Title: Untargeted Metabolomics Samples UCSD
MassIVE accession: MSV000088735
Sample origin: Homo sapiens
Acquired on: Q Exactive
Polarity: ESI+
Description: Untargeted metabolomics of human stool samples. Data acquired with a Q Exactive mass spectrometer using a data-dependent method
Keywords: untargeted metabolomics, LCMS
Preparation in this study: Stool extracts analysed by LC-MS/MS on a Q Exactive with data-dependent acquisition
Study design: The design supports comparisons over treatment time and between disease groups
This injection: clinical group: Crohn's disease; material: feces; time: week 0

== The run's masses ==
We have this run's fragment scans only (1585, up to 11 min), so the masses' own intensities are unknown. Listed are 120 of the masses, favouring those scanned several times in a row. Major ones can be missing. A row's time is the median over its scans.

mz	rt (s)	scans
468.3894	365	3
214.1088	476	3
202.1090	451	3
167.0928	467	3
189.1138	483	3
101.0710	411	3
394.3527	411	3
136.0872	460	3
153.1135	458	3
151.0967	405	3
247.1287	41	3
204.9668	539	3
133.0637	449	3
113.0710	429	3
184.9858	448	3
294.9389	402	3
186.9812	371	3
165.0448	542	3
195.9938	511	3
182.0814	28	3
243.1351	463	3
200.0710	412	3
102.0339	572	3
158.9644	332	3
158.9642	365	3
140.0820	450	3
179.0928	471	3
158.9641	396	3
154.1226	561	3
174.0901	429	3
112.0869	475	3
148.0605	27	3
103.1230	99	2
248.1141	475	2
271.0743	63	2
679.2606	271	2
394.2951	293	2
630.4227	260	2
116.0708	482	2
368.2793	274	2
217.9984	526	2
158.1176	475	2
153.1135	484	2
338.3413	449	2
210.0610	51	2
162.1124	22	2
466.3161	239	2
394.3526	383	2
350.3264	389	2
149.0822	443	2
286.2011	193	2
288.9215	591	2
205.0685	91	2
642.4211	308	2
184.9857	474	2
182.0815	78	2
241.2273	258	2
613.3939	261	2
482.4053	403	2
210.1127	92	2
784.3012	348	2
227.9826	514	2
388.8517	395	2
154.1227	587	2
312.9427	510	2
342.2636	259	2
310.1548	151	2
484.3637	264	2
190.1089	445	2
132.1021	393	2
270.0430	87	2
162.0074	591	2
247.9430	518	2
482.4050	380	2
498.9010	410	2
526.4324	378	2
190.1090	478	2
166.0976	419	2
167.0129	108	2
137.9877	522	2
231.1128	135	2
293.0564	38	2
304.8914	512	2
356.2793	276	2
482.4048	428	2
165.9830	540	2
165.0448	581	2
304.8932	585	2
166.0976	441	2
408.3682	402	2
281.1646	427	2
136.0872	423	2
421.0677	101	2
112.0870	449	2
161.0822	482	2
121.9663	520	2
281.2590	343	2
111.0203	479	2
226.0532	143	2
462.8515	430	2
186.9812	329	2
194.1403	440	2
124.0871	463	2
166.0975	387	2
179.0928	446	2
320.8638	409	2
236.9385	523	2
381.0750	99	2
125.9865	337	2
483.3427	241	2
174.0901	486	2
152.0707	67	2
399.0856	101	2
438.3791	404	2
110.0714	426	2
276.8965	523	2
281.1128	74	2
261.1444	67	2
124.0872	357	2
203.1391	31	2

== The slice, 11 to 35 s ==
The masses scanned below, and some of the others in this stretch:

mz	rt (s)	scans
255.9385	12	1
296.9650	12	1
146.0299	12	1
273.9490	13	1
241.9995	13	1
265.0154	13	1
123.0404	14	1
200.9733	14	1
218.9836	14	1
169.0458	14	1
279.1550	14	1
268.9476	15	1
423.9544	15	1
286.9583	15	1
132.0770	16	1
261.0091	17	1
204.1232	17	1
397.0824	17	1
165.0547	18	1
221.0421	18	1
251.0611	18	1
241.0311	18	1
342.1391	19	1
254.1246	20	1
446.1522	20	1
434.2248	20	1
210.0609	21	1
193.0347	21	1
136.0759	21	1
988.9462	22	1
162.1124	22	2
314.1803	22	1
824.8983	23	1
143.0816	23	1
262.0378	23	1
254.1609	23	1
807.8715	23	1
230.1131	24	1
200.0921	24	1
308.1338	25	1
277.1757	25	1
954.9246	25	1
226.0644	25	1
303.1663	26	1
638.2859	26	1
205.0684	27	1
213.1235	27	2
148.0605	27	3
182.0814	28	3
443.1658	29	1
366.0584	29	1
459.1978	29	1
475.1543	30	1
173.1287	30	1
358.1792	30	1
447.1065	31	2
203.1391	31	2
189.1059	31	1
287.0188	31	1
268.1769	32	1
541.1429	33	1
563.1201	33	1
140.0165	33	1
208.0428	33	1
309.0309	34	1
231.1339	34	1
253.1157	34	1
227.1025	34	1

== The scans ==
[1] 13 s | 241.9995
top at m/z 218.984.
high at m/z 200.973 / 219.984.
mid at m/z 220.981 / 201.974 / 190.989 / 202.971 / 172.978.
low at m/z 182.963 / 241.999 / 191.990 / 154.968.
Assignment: Likely inorganic or metal-containing ion.

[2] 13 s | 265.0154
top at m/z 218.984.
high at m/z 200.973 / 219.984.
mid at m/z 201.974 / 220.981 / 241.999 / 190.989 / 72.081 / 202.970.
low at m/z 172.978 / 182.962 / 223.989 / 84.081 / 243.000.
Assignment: Likely inorganic or metal-containing ion.

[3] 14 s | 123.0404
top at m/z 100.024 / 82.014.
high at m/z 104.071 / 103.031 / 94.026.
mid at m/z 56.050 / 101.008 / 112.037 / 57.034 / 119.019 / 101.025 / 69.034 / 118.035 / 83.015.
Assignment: Reads as magnesium adduct ion (MgC4H7N2O+). A better scan would help confirm this.

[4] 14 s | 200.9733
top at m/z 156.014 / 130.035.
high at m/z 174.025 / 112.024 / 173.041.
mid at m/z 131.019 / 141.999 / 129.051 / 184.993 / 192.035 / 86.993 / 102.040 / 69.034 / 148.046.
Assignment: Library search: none. Formula: undetermined.

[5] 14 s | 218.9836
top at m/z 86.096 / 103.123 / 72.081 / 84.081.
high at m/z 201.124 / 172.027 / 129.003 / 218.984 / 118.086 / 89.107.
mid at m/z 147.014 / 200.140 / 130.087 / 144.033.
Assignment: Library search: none. Formula: undetermined.

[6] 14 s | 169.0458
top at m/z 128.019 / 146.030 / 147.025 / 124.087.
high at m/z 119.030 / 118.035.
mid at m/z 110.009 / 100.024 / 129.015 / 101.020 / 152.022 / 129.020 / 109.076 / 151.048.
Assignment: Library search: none. Formula: undetermined.

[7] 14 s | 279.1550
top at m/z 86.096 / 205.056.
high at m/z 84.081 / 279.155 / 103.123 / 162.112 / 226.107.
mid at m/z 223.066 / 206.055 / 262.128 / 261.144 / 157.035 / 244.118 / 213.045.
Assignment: Ion formula C11H23N2O6+; adduct and structure open.
Peaks:
- 84.081 C5H10N+
- 86.096 C5H12N+
- 103.123 C5H15N2+
- 162.112 C7H16NO3+
- 226.107 C11H16NO4+
- 244.118 C11H18NO5+
- 261.144 C11H21N2O5+
- 262.128 C11H20NO6+
- 279.155 C11H23N2O6+ precursor

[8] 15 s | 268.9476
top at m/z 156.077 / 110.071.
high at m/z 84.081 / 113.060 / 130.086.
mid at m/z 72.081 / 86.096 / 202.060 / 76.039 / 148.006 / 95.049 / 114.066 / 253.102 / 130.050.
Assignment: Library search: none. Formula: undetermined.

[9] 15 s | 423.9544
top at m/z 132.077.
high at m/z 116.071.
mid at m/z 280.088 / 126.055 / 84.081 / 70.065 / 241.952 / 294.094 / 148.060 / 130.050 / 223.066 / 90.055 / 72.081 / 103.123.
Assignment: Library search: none. Formula: undetermined. By mass alone: 148.060 C5H10NO4+, 130.050 C5H8NO3+, 126.055 C6H8NO2+, 116.071 C5H10NO2+, 103.123 C5H15N2+, 90.055 C3H8NO2+, 84.081 C5H10N+, 72.081 C4H10N+, 70.065 C4H8N+.

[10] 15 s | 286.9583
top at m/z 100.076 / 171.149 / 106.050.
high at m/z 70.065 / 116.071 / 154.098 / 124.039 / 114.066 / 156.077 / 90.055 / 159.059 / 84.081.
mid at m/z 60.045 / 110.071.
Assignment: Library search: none. Formula: undetermined. By mass alone: 84.081 C5H10N+, 70.065 C4H8N+, 60.045 C2H6NO+.

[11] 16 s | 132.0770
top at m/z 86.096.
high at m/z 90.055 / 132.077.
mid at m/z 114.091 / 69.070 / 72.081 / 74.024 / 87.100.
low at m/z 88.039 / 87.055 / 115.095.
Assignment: Ion formula C4H10N3O2+; adduct and structure open. Some main peaks are unassigned, so the spectrum may be mixed.

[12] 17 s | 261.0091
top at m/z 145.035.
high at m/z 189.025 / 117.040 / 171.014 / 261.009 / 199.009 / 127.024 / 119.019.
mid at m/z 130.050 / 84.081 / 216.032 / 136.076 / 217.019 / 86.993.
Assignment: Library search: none. Formula: undetermined. Neutral losses: CO2 to 217.019.

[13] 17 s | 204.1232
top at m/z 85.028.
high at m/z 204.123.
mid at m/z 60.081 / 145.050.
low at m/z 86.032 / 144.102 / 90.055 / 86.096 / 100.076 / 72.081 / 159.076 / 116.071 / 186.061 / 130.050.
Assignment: [M]+, C9H18NO4, CC(=O)OC(CC(=O)O)C[N+](C)(C)C, Acetylcarnitine [level 2]. Compound class: Lipids and lipid-like molecules > Fatty Acyls.
Peaks:
- 60.081 C3H10N+ protonated trimethylamine
- 85.028 C4H5O2+ acylcarnitine marker
- 144.102 C7H14NO2+
- 145.050 C6H9O4+ (*CC(CC(=O)O)OC(C)=O)
- 204.123 C9H18NO4+ precursor

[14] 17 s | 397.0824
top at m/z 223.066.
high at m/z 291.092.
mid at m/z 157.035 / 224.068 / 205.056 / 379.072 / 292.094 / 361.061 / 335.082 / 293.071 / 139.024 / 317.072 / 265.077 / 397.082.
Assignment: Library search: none. Candidate ion formulas, none certain: C18H16F3N2O3S+, score 0.48. Neutral losses: H2O to 379.072.

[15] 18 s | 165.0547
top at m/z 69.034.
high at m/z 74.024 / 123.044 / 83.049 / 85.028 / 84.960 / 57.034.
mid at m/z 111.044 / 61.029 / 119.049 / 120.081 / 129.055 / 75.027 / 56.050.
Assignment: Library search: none. Formula: undetermined. Neutral losses: C2H2O to 123.044, CH2O2 to 119.049. By mass alone: 123.044 C7H7O2+, 111.044 C6H7O2+, 85.028 C4H5O2+, 83.049 C5H7O+, 69.034 C4H5O+, 57.034 C3H5O+, 56.050 C3H6N+.

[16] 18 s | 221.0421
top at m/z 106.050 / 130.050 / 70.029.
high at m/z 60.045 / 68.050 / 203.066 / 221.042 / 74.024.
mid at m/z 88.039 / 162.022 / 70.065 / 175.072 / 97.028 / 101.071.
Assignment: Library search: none. Formula: undetermined. By mass alone: 130.050 C5H8NO3+, 106.050 C3H8NO3+, 101.071 C4H9N2O+, 97.028 C5H5O2+, 88.039 C3H6NO2+, 74.024 C2H4NO2+, 70.065 C4H8N+, 70.029 C3H4NO+, 68.050 C4H6N+, 60.045 C2H6NO+.

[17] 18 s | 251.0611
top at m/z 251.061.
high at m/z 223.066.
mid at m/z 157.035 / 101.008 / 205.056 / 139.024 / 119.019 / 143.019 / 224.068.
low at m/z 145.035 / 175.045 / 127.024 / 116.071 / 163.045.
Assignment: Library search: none. Formula: undetermined. Neutral losses: CO to 223.066, CH2O2 to 205.056, C5H8O4 to 119.019.

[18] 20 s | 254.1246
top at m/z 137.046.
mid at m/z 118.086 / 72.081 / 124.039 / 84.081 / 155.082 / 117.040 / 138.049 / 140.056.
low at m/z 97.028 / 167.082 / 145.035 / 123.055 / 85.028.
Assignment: Tentative composition C10H16N5O3+.
Peaks:
- 72.081 C4H10N+
- 84.081 C5H10N+
- 97.028 C5H5O2+
- 118.086 C5H12NO2+
- 123.055 C6H7N2O+
- 124.039 C6H6NO2+
- 137.046 C5H5N4O+
- 155.082 C7H11N2O2+
- 167.082 C8H11N2O2+

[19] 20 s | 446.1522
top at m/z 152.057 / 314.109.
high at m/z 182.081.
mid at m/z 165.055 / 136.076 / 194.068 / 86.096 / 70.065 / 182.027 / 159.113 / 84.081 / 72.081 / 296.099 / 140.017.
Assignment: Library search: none. Formula: undetermined. Neutral losses: C5H8O4 to 314.109. By mass alone: 159.113 C7H15N2O2+, 136.076 C8H10NO+, 86.096 C5H12N+, 84.081 C5H10N+, 72.081 C4H10N+, 70.065 C4H8N+.

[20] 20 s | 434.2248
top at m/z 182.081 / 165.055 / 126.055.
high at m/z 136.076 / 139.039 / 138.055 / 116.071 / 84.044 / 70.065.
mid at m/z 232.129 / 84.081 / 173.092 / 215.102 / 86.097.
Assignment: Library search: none. Formula: undetermined. By mass alone: 173.092 C7H13N2O3+, 139.039 C7H7O3+, 138.055 C7H8NO2+, 136.076 C8H10NO+, 126.055 C6H8NO2+, 116.071 C5H10NO2+, 86.097 C5H12N+, 84.081 C5H10N+, 84.044 C4H6NO+, 70.065 C4H8N+.

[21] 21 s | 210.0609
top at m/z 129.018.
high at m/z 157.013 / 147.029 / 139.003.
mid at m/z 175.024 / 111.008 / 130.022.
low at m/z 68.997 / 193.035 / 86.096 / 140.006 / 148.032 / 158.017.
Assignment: [M+NH4]+, C6H8O7, O=C(O)CC(O)(CC(=O)O)C(=O)O, Citric acid [level 2].
Peaks:
- 68.997 C3HO2+
- 111.008 C5H3O3+
- 129.018 C5H5O4+
- 147.029 C5H7O5+
- 157.013 C6H5O5+
- 175.024 C6H7O6+
- 193.035 C6H9O7+

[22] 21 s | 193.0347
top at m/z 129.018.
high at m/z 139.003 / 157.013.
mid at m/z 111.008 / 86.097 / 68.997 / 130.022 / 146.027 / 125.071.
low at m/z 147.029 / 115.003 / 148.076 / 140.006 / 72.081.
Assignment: Appears at about the same time as scan 21, and the two masses fit one molecule, C6H8O7, as [M+NH4]+ there and [M+H]+ here. C6H8O7, seen as [M+H]+. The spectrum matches Citric acid, O=C(O)CC(O)(CC(=O)O)C(=O)O (MSI level 2). Class: Carboxylic acids and derivatives.
Peaks:
- 68.997 C3HO2+
- 111.008 C5H3O3+
- 115.003 C4H3O4+
- 129.018 C5H5O4+
- 147.029 C5H7O5+
- 157.013 C6H5O5+

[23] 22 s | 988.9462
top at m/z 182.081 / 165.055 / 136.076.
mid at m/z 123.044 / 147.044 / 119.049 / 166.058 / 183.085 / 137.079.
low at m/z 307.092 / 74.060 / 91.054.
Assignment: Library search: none. Formula: undetermined. By mass alone: 136.076 C8H10NO+, 123.044 C7H7O2+.

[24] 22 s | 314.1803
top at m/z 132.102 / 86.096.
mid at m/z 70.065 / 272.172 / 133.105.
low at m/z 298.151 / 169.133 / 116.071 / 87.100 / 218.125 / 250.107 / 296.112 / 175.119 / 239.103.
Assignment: Tentative composition C12H28NO8+. A better scan would help confirm this.

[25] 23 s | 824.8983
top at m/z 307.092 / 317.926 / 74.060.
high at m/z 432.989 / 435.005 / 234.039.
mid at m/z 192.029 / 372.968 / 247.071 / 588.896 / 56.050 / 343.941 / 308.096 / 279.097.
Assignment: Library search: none. Formula: undetermined. By mass alone: 74.060 C3H8NO+, 56.050 C3H6N+.

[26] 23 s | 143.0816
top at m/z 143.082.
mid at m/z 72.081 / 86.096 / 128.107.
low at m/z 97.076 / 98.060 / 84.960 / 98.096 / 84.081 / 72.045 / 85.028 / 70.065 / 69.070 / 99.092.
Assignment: Likely formula C6H10N2O2 ([M+H]+, ion C6H11N2O2+).
Peaks:
- 69.070 C5H9+
- 70.065 C4H8N+
- 72.045 C3H6NO+
- 72.081 C4H10N+
- 84.081 C5H10N+
- 85.028 C4H5O2+
- 97.076 C5H9N2+
- 98.060 C5H8NO+
- 99.092 C5H11N2+
- 143.082 C6H11N2O2+ precursor

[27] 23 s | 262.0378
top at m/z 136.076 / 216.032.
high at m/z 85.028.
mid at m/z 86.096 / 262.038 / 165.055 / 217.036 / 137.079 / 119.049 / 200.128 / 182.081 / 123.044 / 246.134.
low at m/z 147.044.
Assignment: Likely tyrosine O-sulfate, NC(Cc1ccc(OS(=O)(=O)O)cc1)C(=O)O (C9H11NO6S, [M+H]+). Likely class: Carboxylic acids and derivatives.
Candidates for C9H11NO6S [M+H]+, with the chance of each:
- tyrosine O-sulfate, NC(Cc1ccc(OS(=O)(=O)O)cc1)C(=O)O 0.73
- N-sulfotyrosine, O=C(O)C(Cc1ccc(O)cc1)NS(=O)(=O)O 0.05
- not listed 0.22
Peaks:
- 85.028 C4H5O2+
- 119.049 C8H7O+
- 123.044 C7H7O2+
- 136.076 C8H10NO+ tyrosine immonium
- 165.055 C9H9O3+
- 182.081 C9H12NO3+ (*Oc1ccc(CC(N)C(=O)O)cc1)
- 216.032 C8H10NO4S+
- 262.038 C9H12NO6S+ precursor

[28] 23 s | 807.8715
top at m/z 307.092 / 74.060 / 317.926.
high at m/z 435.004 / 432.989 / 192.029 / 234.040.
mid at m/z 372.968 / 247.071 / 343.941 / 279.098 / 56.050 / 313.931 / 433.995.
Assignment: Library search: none. Formula: undetermined. By mass alone: 74.060 C3H8NO+, 56.050 C3H6N+.

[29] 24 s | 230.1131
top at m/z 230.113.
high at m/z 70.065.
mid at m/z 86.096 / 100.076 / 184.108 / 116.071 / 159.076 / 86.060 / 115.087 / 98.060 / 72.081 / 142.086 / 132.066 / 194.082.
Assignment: Likely formula C9H15N3O4 ([M+H]+, ion C9H16N3O4+).
Peaks:
- 70.065 C4H8N+
- 72.081 C4H10N+
- 86.060 C4H8NO+
- 86.096 C5H12N+
- 98.060 C5H8NO+
- 100.076 C5H10NO+
- 115.087 C5H11N2O+
- 116.071 C5H10NO2+
- 132.066 C5H10NO3+
- 142.086 C7H12NO2+
- 159.076 C6H11N2O3+
- 184.108 C8H14N3O2+
- 230.113 C9H16N3O4+ precursor

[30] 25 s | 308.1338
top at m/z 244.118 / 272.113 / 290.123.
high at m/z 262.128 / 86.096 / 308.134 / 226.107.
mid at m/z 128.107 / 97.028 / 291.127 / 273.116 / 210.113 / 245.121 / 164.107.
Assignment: Likely formula C12H21NO8 ([M+H]+, ion C12H22NO8+).
Candidates for C12H21NO8 [M+H]+, with the chance of each:
- CC(C)CC(NC(=O)C1OC(O)C(O)C(O)C1O)C(=O)O (in silico) 0.14
- CCC(C)C(NC(=O)C1OC(O)C(O)C(O)C1O)C(=O)O (in silico) 0.03
- not listed 0.83
Peaks:
- 86.096 C5H12N+
- 97.028 C5H5O2+
- 128.107 C7H14NO+
- 164.107 C10H14NO+
- 210.113 C11H16NO3+
- 226.107 C11H16NO4+
- 244.118 C11H18NO5+
- 262.128 C11H20NO6+
- 272.113 C12H18NO6+
- 290.123 C12H20NO7+
- 308.134 C12H22NO8+ precursor

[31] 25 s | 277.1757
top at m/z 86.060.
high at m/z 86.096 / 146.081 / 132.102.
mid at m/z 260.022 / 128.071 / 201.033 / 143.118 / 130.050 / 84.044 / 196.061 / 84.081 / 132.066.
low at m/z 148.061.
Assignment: Ion formula C12H25N2O5+; adduct and structure open. Likely class: Carboxylic acids and derivatives.
Peaks:
- 84.044 C4H6NO+
- 84.081 C5H10N+
- 86.060 C4H8NO+
- 86.096 C5H12N+
- 128.071 C6H10NO2+
- 130.050 C5H8NO3+
- 132.066 C5H10NO3+
- 132.102 C6H14NO2+
- 143.118 C7H15N2O+
- 146.081 C6H12NO3+
- 148.061 C5H10NO4+

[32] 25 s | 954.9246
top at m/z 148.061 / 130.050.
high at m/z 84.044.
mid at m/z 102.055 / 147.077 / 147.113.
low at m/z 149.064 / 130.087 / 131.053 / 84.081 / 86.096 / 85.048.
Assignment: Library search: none. Formula: undetermined. By mass alone: 148.061 C5H10NO4+, 147.113 C6H15N2O2+, 147.077 C5H11N2O3+, 130.050 C5H8NO3+, 102.055 C4H8NO2+, 84.044 C4H6NO+.

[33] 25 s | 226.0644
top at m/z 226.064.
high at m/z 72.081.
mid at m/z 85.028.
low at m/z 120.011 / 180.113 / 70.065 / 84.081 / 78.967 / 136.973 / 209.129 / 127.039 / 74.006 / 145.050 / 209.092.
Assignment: Tentative composition C9H12N3O2S+.

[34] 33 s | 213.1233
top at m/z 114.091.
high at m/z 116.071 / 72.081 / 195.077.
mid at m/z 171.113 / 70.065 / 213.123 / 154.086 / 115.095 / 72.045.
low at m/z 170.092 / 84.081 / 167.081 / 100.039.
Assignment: Likely formula C10H16N2O3 ([M+H]+, ion C10H17N2O3+).
Peaks:
- 70.065 C4H8N+
- 72.045 C3H6NO+
- 72.081 C4H10N+
- 114.091 C6H12NO+
- 116.071 C5H10NO2+
- 154.086 C8H12NO2+
- 171.113 C8H15N2O2+
- 213.123 C10H17N2O3+ precursor

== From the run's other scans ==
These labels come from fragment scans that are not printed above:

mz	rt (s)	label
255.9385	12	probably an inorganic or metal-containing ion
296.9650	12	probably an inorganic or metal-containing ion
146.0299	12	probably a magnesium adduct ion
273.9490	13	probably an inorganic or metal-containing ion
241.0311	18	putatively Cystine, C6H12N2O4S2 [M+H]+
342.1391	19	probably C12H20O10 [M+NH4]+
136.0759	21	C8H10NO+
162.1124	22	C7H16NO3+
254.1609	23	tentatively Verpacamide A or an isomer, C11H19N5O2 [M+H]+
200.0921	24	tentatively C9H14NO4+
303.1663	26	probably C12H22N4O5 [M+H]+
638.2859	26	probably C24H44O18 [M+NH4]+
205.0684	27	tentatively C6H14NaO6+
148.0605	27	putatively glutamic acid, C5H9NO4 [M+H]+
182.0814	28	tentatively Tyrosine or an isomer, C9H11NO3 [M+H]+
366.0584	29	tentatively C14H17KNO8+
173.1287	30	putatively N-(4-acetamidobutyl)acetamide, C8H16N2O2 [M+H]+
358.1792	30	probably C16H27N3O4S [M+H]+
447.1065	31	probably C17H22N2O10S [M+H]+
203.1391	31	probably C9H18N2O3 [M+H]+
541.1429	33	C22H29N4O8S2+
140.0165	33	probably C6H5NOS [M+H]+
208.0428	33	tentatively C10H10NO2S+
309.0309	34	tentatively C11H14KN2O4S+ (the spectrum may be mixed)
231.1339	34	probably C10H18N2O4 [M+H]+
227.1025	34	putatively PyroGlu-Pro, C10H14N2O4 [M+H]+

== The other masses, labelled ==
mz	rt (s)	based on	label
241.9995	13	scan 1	probably an inorganic or metal-containing ion
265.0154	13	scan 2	probably an inorganic or metal-containing ion
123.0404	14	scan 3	probably a magnesium adduct ion
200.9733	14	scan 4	no label
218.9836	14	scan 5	no label
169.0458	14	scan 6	no label
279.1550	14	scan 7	C11H23N2O6+
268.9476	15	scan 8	no label
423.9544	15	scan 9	no label
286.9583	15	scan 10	no label
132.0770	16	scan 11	probably C4H10N3O2+ (the spectrum may be mixed)
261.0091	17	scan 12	no label
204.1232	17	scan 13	putatively Acetylcarnitine, C9H18NO4 [M]+
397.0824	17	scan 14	no label
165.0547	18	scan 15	no label
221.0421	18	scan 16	no label
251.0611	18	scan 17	no label
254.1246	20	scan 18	tentatively C10H16N5O3+
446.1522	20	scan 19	no label
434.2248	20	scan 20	no label
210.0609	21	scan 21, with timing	probably [M+NH4]+ of the molecule that gives 193.0347 (putatively Citric acid)
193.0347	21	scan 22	putatively Citric acid, C6H8O7 [M+H]+
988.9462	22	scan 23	no label
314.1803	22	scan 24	tentatively C12H28NO8+
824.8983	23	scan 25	no label
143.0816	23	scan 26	probably C6H10N2O2 [M+H]+
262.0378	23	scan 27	likely tyrosine O-sulfate, C9H11NO6S [M+H]+
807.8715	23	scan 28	no label
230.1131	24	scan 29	probably C9H15N3O4 [M+H]+
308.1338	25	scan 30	probably C12H21NO8 [M+H]+
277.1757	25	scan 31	C12H25N2O5+
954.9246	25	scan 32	no label
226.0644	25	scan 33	tentatively C9H12N3O2S+
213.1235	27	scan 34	probably C10H16N2O3 [M+H]+
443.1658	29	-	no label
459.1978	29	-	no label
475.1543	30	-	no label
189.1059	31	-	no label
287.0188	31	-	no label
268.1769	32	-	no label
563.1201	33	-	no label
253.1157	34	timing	probably [M+Na]+ of the molecule that gives 231.1339 (C10H18N2O4)

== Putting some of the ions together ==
- At 21 s, 2 masses probably come from one molecule, putatively Citric acid (C6H8O7): 193.0347 [M+H]+ and 210.0609 [M+NH4]+.
- At 34 s, 2 masses probably come from one molecule, C10H18N2O4: 231.1339 [M+H]+ and 253.1157 [M+Na]+.